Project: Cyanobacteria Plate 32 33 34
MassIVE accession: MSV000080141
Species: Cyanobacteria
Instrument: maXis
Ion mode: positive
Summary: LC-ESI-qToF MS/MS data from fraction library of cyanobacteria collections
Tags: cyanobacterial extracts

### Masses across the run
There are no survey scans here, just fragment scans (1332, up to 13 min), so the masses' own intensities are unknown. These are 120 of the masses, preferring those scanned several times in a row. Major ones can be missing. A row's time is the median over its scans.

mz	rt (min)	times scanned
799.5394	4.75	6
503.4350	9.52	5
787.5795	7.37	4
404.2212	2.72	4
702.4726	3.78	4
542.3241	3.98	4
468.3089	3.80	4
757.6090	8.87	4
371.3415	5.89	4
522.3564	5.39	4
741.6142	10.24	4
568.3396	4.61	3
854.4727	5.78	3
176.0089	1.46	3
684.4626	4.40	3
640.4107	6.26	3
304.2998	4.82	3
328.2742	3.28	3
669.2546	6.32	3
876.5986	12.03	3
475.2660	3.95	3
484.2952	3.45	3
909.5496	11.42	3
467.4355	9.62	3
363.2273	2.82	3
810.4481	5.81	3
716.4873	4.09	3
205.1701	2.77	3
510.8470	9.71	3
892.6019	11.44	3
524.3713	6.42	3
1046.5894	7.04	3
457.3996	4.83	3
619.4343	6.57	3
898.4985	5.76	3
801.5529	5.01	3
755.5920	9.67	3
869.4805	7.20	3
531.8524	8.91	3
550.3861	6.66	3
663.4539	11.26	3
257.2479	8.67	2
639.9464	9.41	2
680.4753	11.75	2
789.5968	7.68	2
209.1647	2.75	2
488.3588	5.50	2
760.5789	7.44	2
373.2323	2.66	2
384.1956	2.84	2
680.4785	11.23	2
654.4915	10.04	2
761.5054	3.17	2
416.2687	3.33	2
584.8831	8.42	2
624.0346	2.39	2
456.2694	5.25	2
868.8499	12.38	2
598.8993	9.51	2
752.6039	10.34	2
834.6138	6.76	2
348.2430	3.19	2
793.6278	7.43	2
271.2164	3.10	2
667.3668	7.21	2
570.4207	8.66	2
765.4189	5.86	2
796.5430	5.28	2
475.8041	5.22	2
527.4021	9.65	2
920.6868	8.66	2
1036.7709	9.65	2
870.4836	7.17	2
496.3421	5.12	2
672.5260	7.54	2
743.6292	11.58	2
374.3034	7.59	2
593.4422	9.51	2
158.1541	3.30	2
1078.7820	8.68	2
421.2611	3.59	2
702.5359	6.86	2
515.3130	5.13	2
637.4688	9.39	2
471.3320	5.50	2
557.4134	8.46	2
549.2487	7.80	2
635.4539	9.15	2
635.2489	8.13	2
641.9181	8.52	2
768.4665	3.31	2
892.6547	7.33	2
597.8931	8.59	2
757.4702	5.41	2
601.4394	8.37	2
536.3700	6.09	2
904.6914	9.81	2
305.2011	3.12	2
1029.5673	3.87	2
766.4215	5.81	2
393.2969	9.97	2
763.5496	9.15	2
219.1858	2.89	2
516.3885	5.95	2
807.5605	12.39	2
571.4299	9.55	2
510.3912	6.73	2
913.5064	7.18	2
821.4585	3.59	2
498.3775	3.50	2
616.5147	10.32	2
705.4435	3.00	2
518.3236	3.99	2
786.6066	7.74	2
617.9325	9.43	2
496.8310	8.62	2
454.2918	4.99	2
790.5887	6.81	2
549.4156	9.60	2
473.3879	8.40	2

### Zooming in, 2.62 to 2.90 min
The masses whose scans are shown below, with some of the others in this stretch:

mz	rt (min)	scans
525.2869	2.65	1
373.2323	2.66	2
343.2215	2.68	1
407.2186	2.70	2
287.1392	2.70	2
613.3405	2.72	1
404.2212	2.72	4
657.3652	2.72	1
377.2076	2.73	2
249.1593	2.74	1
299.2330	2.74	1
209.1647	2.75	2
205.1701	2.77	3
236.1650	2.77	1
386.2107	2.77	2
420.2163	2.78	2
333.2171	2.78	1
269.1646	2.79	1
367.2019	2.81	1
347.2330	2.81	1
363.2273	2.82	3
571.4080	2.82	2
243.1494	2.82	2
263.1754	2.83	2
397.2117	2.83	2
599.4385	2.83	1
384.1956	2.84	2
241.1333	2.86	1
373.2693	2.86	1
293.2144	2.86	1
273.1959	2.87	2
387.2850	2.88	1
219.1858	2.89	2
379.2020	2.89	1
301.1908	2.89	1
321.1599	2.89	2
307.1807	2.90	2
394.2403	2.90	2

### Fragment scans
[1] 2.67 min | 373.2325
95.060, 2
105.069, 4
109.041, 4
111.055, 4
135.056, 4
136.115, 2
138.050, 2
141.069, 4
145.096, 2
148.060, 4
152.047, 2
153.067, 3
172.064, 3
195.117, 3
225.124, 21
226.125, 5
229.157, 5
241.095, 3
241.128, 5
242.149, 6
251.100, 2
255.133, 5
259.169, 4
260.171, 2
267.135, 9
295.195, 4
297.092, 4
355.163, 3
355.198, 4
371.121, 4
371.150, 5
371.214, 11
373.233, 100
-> Low-mass fragments fit 111.055 C5H7N2O+, 95.060 C5H7N2+. Formula: undetermined. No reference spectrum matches.

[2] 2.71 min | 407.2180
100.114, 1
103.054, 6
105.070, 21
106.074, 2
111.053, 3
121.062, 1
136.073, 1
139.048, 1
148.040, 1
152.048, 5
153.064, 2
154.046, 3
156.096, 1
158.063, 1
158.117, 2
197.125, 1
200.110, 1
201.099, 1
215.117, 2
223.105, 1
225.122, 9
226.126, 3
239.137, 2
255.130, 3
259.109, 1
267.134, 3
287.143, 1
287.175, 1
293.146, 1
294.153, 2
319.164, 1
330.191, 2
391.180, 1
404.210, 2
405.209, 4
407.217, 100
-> Low-mass fragments fit 158.117 C8H16NO2+, 105.070 C8H9+, 103.054 C8H7+. Formula: undetermined. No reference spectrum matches.

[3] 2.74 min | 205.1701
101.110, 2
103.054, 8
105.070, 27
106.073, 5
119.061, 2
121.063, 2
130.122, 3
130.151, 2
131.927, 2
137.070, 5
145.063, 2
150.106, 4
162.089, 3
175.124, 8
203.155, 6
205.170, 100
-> Low-mass fragments fit 119.061 C7H7N2+, 105.070 C8H9+, 103.054 C8H7+. Tentative formulas, best first: C13H21N2+ 0.46. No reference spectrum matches.

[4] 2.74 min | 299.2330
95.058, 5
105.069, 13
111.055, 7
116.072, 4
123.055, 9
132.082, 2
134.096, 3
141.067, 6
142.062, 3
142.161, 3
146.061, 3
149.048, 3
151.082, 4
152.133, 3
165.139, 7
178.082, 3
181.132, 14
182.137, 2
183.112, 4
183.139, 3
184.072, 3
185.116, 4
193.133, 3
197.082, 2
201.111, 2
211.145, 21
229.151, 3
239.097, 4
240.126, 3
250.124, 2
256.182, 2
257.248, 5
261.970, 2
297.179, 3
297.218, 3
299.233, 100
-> Low-mass fragments fit 165.139 C10H17N2+. Formula: undetermined. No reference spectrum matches.

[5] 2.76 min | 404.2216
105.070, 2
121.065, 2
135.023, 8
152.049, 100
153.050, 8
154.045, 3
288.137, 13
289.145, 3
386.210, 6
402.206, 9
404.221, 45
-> Tentative formulas, best first: C18H34N3O5S+ 0.70. If right, neutral C18H33N3O5S, [M+H]+. If C18H34N3O5S+: peaks explained: 386.210 C18H32N3O4S+, 288.137 C12H22N3O3S+. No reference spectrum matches.

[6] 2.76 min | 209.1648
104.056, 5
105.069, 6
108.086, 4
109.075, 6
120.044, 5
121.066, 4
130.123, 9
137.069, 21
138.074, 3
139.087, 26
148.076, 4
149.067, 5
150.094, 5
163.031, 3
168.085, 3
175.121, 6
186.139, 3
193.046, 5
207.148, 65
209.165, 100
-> Tentative composition C12H21N2O+.

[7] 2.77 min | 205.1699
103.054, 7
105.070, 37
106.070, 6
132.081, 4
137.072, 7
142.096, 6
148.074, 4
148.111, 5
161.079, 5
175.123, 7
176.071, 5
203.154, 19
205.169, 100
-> Likely formula C13H20N2 ([M+H]+, ion C13H21N2+). Class: Benzene and substituted derivatives.
Structure candidates for C13H20N2 [M+H]+, most likely first: 1-methyl-4-(2-phenylethyl)piperazine, CN1CCN(CCc2ccccc2)CC1 0.27; something else 0.73
Peak assignments: 103.054 C8H7+ (C5H14N2 lost); 105.070 C8H9+ (C5H12N2 lost); 132.081 C9H10N+ (C4H11N lost); 148.111 C10H14N+ (C3H7N lost); 175.123 C11H15N2+ (C2H6 lost); 205.169 precursor

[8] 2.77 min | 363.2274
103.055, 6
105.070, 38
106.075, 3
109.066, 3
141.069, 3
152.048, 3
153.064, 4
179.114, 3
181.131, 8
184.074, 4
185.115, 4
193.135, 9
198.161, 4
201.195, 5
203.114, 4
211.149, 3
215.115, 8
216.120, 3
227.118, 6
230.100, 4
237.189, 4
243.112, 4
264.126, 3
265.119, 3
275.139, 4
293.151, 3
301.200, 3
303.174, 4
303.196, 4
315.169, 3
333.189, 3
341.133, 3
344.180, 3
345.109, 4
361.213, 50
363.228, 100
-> Low-mass fragments fit 141.069 C11H9+, 105.070 C8H9+. Tentative formulas, best first: C20H31N2O4+ 0.17. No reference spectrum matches.

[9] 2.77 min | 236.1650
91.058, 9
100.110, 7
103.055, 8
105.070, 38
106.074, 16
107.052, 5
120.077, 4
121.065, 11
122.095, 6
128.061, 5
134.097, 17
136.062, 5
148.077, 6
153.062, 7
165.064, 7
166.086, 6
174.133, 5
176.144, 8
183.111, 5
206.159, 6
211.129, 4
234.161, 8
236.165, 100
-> Likely formula C14H21NO2 ([M+H]+, ion C14H22NO2+).

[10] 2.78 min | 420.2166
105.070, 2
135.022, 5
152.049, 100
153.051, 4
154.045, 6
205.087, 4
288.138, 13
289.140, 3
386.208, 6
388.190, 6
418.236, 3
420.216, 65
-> Tentative formulas, best first: C18H34N3O6S+ 0.27. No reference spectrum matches.

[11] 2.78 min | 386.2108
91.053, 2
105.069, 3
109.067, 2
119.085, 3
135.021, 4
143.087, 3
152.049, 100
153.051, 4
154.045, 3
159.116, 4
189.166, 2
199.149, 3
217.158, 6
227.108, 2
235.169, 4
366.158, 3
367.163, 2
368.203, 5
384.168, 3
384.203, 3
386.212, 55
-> Tentative composition C18H32N3O4S+.
Peak assignments: 217.158 C15H21O+ (C3H11N3O3S lost); 386.212 precursor

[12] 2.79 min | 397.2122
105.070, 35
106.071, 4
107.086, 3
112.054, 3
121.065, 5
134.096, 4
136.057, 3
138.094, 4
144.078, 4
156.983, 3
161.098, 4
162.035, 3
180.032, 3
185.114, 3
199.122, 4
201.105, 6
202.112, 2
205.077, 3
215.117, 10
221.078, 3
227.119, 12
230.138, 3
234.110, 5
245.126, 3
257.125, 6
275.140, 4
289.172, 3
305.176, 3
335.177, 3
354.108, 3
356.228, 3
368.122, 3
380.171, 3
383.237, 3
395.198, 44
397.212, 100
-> Likely formula C23H28N2O4 ([M+H]+, ion C23H29N2O4+).

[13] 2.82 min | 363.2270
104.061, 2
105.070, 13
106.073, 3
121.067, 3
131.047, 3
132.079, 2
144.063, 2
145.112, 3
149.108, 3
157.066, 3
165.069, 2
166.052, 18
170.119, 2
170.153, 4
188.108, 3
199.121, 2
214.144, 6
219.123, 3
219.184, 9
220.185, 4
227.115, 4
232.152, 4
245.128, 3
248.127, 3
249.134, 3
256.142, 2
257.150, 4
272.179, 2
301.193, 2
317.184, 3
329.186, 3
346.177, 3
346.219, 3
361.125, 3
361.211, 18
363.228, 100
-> Precursor loses C2H6O to 317.184. Tentative formulas, best first: C20H31N2O4+ 0.60. If right, neutral C20H30N2O4, [M+H]+. If C20H31N2O4+: assigned product ions: 329.186 C19H25N2O3+, 257.150 C12H21N2O4+, 248.127 C14H18NO3+, 245.128 C14H17N2O2+, 214.144 C11H20NO3+, 188.108 C12H14NO+, 170.153 C10H20NO+, 165.069 C13H9+, 149.108 C9H13N2+, 105.070 C8H9+. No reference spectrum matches.

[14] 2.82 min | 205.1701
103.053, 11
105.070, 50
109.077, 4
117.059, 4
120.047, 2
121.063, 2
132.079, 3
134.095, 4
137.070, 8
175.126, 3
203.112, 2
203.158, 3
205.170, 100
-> Low-mass fragments fit 105.070 C8H9+. Tentative formulas, best first: C13H21N2+ 0.10. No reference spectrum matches.

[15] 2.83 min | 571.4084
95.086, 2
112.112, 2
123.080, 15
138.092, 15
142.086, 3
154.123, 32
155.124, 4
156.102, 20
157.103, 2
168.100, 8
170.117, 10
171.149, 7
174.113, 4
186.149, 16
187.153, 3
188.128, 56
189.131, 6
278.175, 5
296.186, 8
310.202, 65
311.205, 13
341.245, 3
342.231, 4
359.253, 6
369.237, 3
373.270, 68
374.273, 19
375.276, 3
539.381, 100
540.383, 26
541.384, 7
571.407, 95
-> [M+H]+ of C29H54N4O7; a weak lead is CCC(C)C(C(CC(=O)N1CCCC1C(OC)C(C)C(=O)O)OC)N(C)C(=O)C(NC(=O)C(C)N(C)C)C(C)C or something close to it. Class: Peptidomimetics.
Peak assignments: 123.080 C8H11O+; 138.092 C8H12NO+; 154.123 C9H16NO+; 156.102 C8H14NO2+; 170.117 C9H16NO2+; 171.149 C9H19N2O+; 186.149 C10H20NO2+; 188.128 C9H18NO3+; 278.175 C16H24NO3+; 296.186 C16H26NO4+; 310.202 C17H28NO4+; 359.253 C18H35N2O5+; 373.270 C19H37N2O5+ (C10H18N2O2 lost); 539.381 C28H51N4O6+ (CH4O lost); 571.407 precursor

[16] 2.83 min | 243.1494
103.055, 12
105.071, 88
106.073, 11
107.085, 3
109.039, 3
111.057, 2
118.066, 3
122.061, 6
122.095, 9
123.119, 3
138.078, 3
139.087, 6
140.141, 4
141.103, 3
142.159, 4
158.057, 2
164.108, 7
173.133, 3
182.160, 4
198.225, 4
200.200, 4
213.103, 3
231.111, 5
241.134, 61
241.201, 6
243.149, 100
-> Likely formula C15H18N2O ([M+H]+, ion C15H19N2O+).
Peak assignments: 103.055 C8H7+ (C7H12N2O lost); 105.071 C8H9+ (C7H10N2O lost); 139.087 C7H11N2O+ (C8H8 lost); 243.149 precursor

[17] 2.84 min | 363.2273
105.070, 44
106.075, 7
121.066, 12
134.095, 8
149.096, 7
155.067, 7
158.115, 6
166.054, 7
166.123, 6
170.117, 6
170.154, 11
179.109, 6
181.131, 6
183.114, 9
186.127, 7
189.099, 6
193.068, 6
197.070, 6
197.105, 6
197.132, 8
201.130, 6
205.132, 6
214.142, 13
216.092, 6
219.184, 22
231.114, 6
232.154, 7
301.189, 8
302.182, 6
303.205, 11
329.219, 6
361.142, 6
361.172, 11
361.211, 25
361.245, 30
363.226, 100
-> Precursor loses C2H4O2 to 303.205. Low-mass fragments fit 166.123 C10H16NO+, 149.096 C10H13O+, 105.070 C8H9+. Formula: undetermined. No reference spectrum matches.

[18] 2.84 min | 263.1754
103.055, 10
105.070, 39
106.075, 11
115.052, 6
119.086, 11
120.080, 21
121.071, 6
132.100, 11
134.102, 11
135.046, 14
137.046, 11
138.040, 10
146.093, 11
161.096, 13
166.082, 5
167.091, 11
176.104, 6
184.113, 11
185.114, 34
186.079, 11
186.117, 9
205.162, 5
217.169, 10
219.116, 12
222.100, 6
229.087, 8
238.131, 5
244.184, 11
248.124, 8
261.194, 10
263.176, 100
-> Likely formula C15H22N2O2 ([M+H]+, ion C15H23N2O2+).

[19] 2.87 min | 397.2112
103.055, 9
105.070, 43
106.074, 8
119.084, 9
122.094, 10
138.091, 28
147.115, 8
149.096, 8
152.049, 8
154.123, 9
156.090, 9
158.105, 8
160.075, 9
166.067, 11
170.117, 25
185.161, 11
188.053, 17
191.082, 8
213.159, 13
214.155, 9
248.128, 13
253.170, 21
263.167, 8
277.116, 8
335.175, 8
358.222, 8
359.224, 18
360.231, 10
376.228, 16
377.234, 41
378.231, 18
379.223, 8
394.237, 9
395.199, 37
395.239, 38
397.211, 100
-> Low-mass fragments fit 154.123 C9H16NO+, 149.096 C10H13O+, 105.070 C8H9+, 103.055 C8H7+. Formula: undetermined. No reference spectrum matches.

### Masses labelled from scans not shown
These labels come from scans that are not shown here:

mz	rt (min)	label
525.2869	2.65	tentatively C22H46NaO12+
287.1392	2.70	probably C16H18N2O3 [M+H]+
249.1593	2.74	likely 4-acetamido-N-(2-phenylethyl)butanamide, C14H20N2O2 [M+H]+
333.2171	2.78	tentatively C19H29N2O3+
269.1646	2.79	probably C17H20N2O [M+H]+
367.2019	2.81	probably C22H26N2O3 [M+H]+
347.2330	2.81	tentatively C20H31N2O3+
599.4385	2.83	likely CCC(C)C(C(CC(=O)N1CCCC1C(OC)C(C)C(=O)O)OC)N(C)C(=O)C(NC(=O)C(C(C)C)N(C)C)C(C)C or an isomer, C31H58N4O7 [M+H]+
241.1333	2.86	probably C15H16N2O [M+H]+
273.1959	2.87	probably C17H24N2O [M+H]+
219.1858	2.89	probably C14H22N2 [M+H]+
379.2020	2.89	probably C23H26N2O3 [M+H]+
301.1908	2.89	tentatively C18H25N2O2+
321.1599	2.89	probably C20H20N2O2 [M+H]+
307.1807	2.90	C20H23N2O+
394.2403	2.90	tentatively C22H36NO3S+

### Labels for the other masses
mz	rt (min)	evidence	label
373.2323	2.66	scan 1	unlabelled
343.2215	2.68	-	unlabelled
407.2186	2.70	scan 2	unlabelled
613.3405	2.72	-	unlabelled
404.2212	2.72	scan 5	unlabelled
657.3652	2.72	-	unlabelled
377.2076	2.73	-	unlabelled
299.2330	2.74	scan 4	unlabelled
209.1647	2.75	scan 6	tentatively C12H21N2O+
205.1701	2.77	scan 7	probably C13H20N2 [M+H]+
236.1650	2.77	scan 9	probably C14H21NO2 [M+H]+
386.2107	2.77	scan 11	tentatively C18H32N3O4S+
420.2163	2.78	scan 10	unlabelled
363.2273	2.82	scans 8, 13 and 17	unlabelled
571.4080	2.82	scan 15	tentatively CCC(C)C(C(CC(=O)N1CCCC1C(OC)C(C)C(=O)O)OC)N(C)C(=O)C(NC(=O)C(C)N(C)C)C(C)C or an isomer, C29H54N4O7 [M+H]+
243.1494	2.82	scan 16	probably C15H18N2O [M+H]+
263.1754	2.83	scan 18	probably C15H22N2O2 [M+H]+
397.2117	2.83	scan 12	probably C23H28N2O4 [M+H]+
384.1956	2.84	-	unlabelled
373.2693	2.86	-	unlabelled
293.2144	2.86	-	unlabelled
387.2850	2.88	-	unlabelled